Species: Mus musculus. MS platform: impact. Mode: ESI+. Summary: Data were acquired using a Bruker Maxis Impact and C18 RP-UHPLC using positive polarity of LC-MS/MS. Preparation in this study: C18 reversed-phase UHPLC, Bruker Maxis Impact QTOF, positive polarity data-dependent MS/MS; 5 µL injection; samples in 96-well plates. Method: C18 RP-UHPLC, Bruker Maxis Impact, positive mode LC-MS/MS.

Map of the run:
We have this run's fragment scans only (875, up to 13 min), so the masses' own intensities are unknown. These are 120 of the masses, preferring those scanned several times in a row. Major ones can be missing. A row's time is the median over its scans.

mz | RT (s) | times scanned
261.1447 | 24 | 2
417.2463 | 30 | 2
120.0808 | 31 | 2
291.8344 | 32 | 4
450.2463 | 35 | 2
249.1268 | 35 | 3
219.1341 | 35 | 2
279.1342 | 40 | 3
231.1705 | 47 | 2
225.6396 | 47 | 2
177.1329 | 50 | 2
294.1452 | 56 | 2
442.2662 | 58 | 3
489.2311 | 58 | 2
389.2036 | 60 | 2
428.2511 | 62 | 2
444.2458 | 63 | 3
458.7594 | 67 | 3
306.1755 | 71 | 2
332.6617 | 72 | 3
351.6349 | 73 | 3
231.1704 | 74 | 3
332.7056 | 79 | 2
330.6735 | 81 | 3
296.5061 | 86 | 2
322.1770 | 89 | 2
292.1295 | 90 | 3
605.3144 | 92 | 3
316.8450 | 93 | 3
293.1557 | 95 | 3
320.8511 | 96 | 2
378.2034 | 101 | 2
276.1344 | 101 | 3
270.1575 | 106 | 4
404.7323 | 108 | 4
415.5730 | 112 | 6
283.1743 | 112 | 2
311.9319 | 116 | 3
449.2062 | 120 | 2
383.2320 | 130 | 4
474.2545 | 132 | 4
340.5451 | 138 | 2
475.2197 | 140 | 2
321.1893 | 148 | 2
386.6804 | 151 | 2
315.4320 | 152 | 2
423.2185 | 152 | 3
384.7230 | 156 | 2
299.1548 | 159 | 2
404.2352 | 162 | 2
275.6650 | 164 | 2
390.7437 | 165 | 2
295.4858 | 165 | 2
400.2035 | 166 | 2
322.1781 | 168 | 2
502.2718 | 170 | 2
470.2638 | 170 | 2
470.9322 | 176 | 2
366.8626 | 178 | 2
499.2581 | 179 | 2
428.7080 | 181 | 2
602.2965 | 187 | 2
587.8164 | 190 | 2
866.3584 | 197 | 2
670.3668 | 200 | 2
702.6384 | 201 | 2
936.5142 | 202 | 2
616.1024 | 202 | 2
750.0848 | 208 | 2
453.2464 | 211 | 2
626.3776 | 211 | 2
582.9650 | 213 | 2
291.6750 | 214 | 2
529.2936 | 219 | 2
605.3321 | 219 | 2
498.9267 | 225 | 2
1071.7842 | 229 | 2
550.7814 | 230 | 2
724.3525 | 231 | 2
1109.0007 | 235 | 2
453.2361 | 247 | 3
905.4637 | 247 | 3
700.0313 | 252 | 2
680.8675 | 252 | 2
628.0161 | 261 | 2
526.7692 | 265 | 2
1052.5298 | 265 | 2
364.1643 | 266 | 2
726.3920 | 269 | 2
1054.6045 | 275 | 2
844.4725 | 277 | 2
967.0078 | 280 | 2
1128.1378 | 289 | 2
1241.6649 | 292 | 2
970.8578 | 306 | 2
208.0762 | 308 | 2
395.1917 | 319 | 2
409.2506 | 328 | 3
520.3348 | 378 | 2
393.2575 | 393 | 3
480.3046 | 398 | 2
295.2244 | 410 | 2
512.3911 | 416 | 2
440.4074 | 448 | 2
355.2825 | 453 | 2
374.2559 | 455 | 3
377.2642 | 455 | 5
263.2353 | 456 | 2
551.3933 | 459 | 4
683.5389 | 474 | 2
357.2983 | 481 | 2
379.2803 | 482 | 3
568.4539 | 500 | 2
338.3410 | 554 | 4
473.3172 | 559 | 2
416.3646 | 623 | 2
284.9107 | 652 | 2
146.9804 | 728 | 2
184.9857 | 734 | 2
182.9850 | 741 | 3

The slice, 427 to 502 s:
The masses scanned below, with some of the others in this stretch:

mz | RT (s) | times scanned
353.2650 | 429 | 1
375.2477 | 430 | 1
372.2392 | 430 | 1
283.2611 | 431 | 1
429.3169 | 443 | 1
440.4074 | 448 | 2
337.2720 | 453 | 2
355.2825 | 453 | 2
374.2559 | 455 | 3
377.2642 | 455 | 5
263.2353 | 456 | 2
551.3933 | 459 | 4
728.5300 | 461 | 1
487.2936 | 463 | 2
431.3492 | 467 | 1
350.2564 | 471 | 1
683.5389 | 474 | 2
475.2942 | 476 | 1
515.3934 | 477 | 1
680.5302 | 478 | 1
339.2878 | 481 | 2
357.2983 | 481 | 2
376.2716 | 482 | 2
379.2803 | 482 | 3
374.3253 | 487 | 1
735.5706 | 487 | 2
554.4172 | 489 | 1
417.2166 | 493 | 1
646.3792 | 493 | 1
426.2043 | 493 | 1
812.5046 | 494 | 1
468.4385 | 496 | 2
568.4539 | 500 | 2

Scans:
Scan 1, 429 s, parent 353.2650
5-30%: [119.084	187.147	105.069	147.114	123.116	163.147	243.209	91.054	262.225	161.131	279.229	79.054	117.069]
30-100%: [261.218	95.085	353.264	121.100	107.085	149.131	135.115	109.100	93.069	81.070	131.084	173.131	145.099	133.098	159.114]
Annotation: A weak lead: MG 18:3, C21H36O4, [M+H]+. Estimated probability 0.51.
Peaks: 79.054 = C6H7+ | 81.070 = C6H9+ | 91.054 = C7H7+ | 93.069 = C7H9+ | 95.085 = C7H11+ | 105.069 = C8H9+ | 107.085 = C8H11+ | 109.100 = C8H13+ | 117.069 = C9H9+ | 119.084 = C9H11+ | 121.100 = C9H13+ | 123.116 = C9H15+ | 131.084 = C10H11+ | 135.115 = C10H15+ | 145.099 = C11H13+ | 149.131 = C11H17+ | 159.114 = C12H15+ | 161.131 = C12H17+ | 163.147 = C12H19+ | 173.131 = C13H17+ | 187.147 = C14H19+ | 243.209 = C18H27+ | 261.218 = C18H29O+ | 279.229 = C18H31O2+ | 353.264 = C21H37O4+ (precursor)

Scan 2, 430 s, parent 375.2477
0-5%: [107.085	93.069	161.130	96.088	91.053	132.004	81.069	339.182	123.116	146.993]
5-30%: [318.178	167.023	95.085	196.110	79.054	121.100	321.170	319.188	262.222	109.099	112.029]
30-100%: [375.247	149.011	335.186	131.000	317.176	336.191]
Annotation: Appears at about the same time as scan 1, and together they fit one molecule, C21H36O4, as [M+H]+ there and [M+Na]+ here. That would make the ion C21H36NaO4+.

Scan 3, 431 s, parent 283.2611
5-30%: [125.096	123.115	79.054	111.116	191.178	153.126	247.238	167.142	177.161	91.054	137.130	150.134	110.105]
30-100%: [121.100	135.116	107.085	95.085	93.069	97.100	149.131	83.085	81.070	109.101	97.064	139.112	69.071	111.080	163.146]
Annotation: C18H35O2+; most likely C18H34O2 as [M+H]+. No structure assigned. This scan alone may not settle the call. Estimated probability 0.79.
Peaks: 69.071 = C5H9+ | 79.054 = C6H7+ | 81.070 = C6H9+ | 83.085 = C6H11+ | 91.054 = C7H7+ | 93.069 = C7H9+ | 95.085 = C7H11+ | 97.064 = C6H9O+ | 97.100 = C7H13+ | 107.085 = C8H11+ | 109.101 = C8H13+ | 111.080 = C7H11O+ | 111.116 = C8H15+ | 121.100 = C9H13+ | 123.115 = C9H15+ | 125.096 = C8H13O+ | 135.116 = C10H15+ | 137.130 = C10H17+ | 139.112 = C9H15O+ | 149.131 = C11H17+ | 153.126 = C10H17O+ | 167.142 = C11H19O+ | 247.238 = C18H31+

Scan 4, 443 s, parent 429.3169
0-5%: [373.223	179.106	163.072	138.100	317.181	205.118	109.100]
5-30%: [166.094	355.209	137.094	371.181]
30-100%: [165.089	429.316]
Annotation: Ion formula probably C24H45O6+. This scan alone may not settle the call. Estimated probability 0.69.
Peaks: 137.094 = C9H13O+ | 165.089 = C10H13O2+ | 179.106 = C11H15O2+ | 429.316 = C24H45O6+ (precursor)

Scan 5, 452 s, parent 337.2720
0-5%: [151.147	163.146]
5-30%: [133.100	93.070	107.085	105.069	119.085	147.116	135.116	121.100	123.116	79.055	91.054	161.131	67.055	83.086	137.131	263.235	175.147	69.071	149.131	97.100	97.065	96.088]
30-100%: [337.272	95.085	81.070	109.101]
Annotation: A weak lead: MG 18:2, C21H38O4, [M+H-H2O]+. Estimated probability 0.58.
Peaks: 67.055 = C5H7+ | 69.071 = C5H9+ | 79.055 = C6H7+ | 81.070 = C6H9+ | 83.086 = C6H11+ | 91.054 = C7H7+ | 93.070 = C7H9+ | 95.085 = C7H11+ | 97.065 = C6H9O+ | 97.100 = C7H13+ | 105.069 = C8H9+ | 107.085 = C8H11+ | 109.101 = C8H13+ | 119.085 = C9H11+ | 121.100 = C9H13+ | 123.116 = C9H15+ | 133.100 = C10H13+ | 135.116 = C10H15+ | 137.131 = C10H17+ | 147.116 = C11H15+ | 149.131 = C11H17+ | 151.147 = C11H19+ | 161.131 = C12H17+ | 163.146 = C12H19+ | 175.147 = C13H19+ | 263.235 = C18H31O+ | 337.272 = C21H37O3+ (precursor)

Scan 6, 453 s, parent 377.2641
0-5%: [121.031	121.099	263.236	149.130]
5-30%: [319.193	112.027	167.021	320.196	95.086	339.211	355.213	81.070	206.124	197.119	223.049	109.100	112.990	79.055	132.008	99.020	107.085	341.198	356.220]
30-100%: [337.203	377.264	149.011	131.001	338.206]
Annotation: The ion is C21H38NaO4+. This ion alone may not settle the call. Much of the strong signal is not assigned to this ion.

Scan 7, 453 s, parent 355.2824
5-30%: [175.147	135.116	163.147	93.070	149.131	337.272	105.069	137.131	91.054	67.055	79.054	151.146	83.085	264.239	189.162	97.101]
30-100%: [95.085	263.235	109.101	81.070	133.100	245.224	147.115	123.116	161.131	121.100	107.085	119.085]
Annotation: Comes out with scan 5, and the two masses fit one molecule, C21H38O4, as [M+H-H2O]+ there and [M+H]+ here. That would make the ion C21H39O4+.
Peaks: 67.055 = C5H7+ | 79.054 = C6H7+ | 81.070 = C6H9+ | 83.085 = C6H11+ | 91.054 = C7H7+ | 93.070 = C7H9+ | 95.085 = C7H11+ | 97.101 = C7H13+ | 105.069 = C8H9+ | 107.085 = C8H11+ | 109.101 = C8H13+ | 119.085 = C9H11+ | 121.100 = C9H13+ | 123.116 = C9H15+ | 133.100 = C10H13+ | 135.116 = C10H15+ | 137.131 = C10H17+ | 147.115 = C11H15+ | 149.131 = C11H17+ | 151.146 = C11H19+ | 161.131 = C12H17+ | 163.147 = C12H19+ | 175.147 = C13H19+ | 189.162 = C14H21+ | 245.224 = C18H29+ | 263.235 = C18H31O+ | 337.272 = C21H37O3+

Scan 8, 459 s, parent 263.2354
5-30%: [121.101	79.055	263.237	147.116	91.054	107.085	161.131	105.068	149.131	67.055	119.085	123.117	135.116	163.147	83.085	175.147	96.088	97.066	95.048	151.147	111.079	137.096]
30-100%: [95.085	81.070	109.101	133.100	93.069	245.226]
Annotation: The ion is C18H31O+. Estimated probability 1.00. Likely class: Fatty Acyls.
Peaks: 67.055 = C5H7+ | 79.055 = C6H7+ | 81.070 = C6H9+ | 83.085 = C6H11+ | 91.054 = C7H7+ | 93.069 = C7H9+ | 95.048 = C6H7O+ | 95.085 = C7H11+ | 97.066 = C6H9O+ | 105.068 = C8H9+ | 107.085 = C8H11+ | 109.101 = C8H13+ | 111.079 = C7H11O+ | 119.085 = C9H11+ | 121.101 = C9H13+ | 123.117 = C9H15+ | 133.100 = C10H13+ | 135.116 = C10H15+ | 137.096 = C9H13O+ | 147.116 = C11H15+ | 149.131 = C11H17+ | 151.147 = C11H19+ | 161.131 = C12H17+ | 163.147 = C12H19+ | 175.147 = C13H19+ | 245.226 = C18H29+ | 263.237 = C18H31O+ (precursor)

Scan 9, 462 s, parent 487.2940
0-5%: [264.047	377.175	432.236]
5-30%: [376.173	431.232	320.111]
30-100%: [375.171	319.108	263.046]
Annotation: [M+H]+ of C29H43O4P; best candidate, uncertain: CC(C)(C)c1cc2c(c(C(C)(C)C)c1)OP(=O)(O)Oc1c(cc(C(C)(C)C)cc1C(C)(C)C)C2. Estimated probability 0.53. Likely class: Organic phosphoric acids and derivatives.
Peaks: 319.108 = C17H20O4P+ | 375.171 = C21H28O4P+ | 431.232 = C25H36O4P+
Ranked candidates for C29H43O4P [M+H]+: CC(C)(C)c1cc2c(c(C(C)(C)C)c1)OP(=O)(O)Oc1c(cc(C(C)(C)C)cc1C(C)(C)C)C2 0.53 | CC(C)(C)c1ccc2c(C(C)(C)C)c1Cc1c(C(C)(C)C)ccc(c1C(C)(C)C)OP(=O)(O)O2 0.04 | COP1(=O)Oc2c(cc(C(C)(C)C)cc2C(C)(C)C)-c2cc(C(C)(C)C)cc(C(C)(C)C)c2O1 0.04 | CC(C)(C)c1cc2c(c(C(C)(C)C)c1)Cc1c(cc(C(C)(C)C)cc1C(C)(C)C)OP(=O)(O)O2 0.04 | something else 0.35

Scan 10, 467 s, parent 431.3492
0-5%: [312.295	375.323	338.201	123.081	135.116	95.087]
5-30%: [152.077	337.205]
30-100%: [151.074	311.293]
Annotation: C28H47O3+; most likely C28H46O3 as [M+H]+. No structure assigned. Estimated probability 0.72. Likely class: Prenol lipids. This scan alone may not settle the call.
Peaks: 151.074 = C9H11O2+ | 311.293 = C20H39O2+

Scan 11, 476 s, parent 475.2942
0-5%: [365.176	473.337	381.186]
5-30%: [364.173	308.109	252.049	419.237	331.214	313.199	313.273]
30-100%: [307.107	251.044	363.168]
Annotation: [M+H]+ of C28H43O4P; best candidate, uncertain: bis(2,4-ditert-butylphenyl) hydrogen phosphate, CC(C)(C)c1ccc(OP(=O)(O)Oc2ccc(C(C)(C)C)cc2C(C)(C)C)c(C(C)(C)C)c1. Estimated probability 0.57. Likely class: Organic phosphoric acids and derivatives.
Peaks: 251.044 = C12H12O4P+ | 307.107 = C16H20O4P+ | 363.168 = C20H28O4P+ | 419.237 = C24H36O4P+
Ranked candidates for C28H43O4P [M+H]+: bis(2,4-ditert-butylphenyl) hydrogen phosphate, CC(C)(C)c1ccc(OP(=O)(O)Oc2ccc(C(C)(C)C)cc2C(C)(C)C)c(C(C)(C)C)c1 0.57 | something else 0.43

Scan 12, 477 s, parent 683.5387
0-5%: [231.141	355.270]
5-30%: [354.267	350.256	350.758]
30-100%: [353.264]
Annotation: Ion formula probably C38H76NaO8+. This scan alone may not settle the call. Estimated probability 0.88.

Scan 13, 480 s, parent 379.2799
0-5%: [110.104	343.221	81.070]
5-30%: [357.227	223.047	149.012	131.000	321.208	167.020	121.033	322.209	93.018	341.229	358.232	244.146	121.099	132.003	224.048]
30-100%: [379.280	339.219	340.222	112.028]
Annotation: The ion is C21H40NaO4+. This ion alone may not settle the call. Much of the strong signal is not assigned to this ion.

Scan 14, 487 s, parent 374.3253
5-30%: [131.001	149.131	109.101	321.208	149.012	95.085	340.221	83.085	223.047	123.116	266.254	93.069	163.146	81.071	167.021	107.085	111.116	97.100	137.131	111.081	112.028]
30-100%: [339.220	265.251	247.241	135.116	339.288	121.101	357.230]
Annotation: The ion is C21H44NO4+. Estimated probability 1.00. Likely class: Glycerolipids.
Peaks: 81.071 = C6H9+ | 83.085 = C6H11+ | 93.069 = C7H9+ | 95.085 = C7H11+ | 97.100 = C7H13+ | 107.085 = C8H11+ | 109.101 = C8H13+ | 111.081 = C7H11O+ | 111.116 = C8H15+ | 121.101 = C9H13+ | 123.116 = C9H15+ | 135.116 = C10H15+ | 137.131 = C10H17+ | 149.131 = C11H17+ | 163.146 = C12H19+ | 247.241 = C18H31+ | 265.251 = C18H33O+ | 339.288 = C21H39O3+

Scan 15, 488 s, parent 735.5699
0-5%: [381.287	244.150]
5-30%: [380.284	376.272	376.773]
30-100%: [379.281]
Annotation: Ion formula probably C42H80NaO8+. This scan alone may not settle the call. Estimated probability 0.88.

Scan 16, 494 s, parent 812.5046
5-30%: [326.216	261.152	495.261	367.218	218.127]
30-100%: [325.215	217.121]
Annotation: [M+NH4]+ of C50H66O8; best candidate, uncertain: CC(C)(C)c1cc(C(C)(CC(=O)OCCOC(=O)CC(C)(c2ccc(O)c(C(C)(C)C)c2)c2ccc(O)c(C(C)(C)C)c2)c2ccc(O)c(C(C)(C)C)c2)ccc1O. Estimated probability 0.70. Likely class: Benzene and substituted derivatives.
Peaks: 217.121 = C14H17O2+ | 325.215 = C22H29O2+
Ranked candidates for C50H66O8 [M+NH4]+: CC(C)(C)c1cc(C(C)(CC(=O)OCCOC(=O)CC(C)(c2ccc(O)c(C(C)(C)C)c2)c2ccc(O)c(C(C)(C)C)c2)c2ccc(O)c(C(C)(C)C)c2)ccc1O 0.70 | something else 0.30

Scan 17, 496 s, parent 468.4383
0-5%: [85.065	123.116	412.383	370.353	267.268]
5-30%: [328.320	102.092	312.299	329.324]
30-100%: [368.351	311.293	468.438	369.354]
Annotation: Tentatively CCCCCCCCCCCCCCCCCC(=O)OCCN1C(C)(C)CC(O)CC1(C)C or a related isomer (C29H57NO3, [M+H]+). Estimated probability 0.63. Likely class: Fatty Acyls.
Peaks: 102.092 = C5H12NO+ | 311.293 = C20H39O2+ | 328.320 = C20H42NO2+ | 368.351 = C23H46NO2+ | 468.438 = C29H58NO3+ (precursor)

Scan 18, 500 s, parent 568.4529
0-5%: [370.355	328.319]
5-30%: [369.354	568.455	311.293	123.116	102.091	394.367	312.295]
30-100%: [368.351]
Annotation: C33H62NO6+; most likely C33H61NO6 as [M+H]+. No structure assigned. Estimated probability 0.85.
Peaks: 102.091 = C5H12NO+ | 123.116 = C9H15+ | 311.293 = C20H39O2+ | 368.351 = C23H46NO2+ | 394.367 = C25H48NO2+ | 568.455 = C33H62NO6+ (precursor)
Ranked candidates for C33H61NO6 [M+H]+: CCCCCCCCCCCCCCCCCC(=O)OCCN1C(C)(C)CC(OC(=O)CCC(=O)O)CC1(C)C (in silico) 0.21 | something else 0.79

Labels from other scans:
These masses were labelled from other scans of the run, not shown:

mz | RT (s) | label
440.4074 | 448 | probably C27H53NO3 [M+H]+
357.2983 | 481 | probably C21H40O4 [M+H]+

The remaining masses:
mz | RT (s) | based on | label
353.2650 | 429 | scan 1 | tentatively MG 18:3, C21H36O4 [M+H]+
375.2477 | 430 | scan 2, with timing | probably [M+Na]+ of the molecule that gives 353.2650 (tentatively MG 18:3)
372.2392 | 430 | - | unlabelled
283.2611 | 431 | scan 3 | probably C18H34O2 [M+H]+
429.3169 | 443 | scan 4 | tentatively C24H45O6+
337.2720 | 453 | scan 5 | tentatively MG 18:2, C21H38O4 [M+H-H2O]+
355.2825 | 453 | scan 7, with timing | probably [M+H]+ of the molecule that gives 337.2720 (tentatively MG 18:2)
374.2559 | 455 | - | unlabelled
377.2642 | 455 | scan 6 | probably C21H38NaO4+ (the spectrum may be mixed)
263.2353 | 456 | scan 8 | C18H31O+
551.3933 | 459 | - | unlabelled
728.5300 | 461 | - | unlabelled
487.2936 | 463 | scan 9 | tentatively CC(C)(C)c1cc2c(c(C(C)(C)C)c1)OP(=O)(O)Oc1c(cc(C(C)(C)C)cc1C(C)(C)C)C2, C29H43O4P [M+H]+, usually a lab contaminant
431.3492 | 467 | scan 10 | probably C28H46O3 [M+H]+
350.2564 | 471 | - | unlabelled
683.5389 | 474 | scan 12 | tentatively C38H76NaO8+
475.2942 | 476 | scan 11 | tentatively bis(2,4-ditert-butylphenyl) hydrogen phosphate, C28H43O4P [M+H]+, usually a lab contaminant
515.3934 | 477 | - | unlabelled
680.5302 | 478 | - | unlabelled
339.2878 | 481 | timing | probably [M+H-H2O]+ of the molecule that gives 357.2983 (C21H40O4)
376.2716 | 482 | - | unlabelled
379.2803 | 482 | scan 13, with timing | probably [M+Na]+ of the molecule that gives 357.2983 (C21H40O4)
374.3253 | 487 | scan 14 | C21H44NO4+
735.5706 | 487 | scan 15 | tentatively C42H80NaO8+
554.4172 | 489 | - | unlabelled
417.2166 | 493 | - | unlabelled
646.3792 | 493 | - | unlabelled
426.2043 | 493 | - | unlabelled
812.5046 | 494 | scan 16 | tentatively CC(C)(C)c1cc(C(C)(CC(=O)OCCOC(=O)CC(C)(c2ccc(O)c(C(C)(C)C)c2)c2ccc(O)c(C(C)(C)C)c2)c2ccc(O)c(C(C)(C)C)c2)ccc1O, C50H66O8 [M+NH4]+, usually a lab contaminant
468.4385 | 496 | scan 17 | tentatively CCCCCCCCCCCCCCCCCC(=O)OCCN1C(C)(C)CC(O)CC1(C)C or an isomer, C29H57NO3 [M+H]+, usually a lab contaminant
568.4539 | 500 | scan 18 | probably C33H61NO6 [M+H]+

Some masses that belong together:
- At 429 s, 2 masses probably come from one molecule, tentatively MG 18:3 (C21H36O4): 353.2650 [M+H]+ and 375.2477 [M+Na]+.
- At 453 s, 2 masses probably come from one molecule, tentatively MG 18:2 (C21H38O4): 337.2720 [M+H-H2O]+ and 355.2825 [M+H]+.
- At 481 s, 3 masses probably come from one molecule, C21H40O4: 357.2983 [M+H]+, 379.2803 [M+Na]+ and 339.2878 [M+H-H2O]+.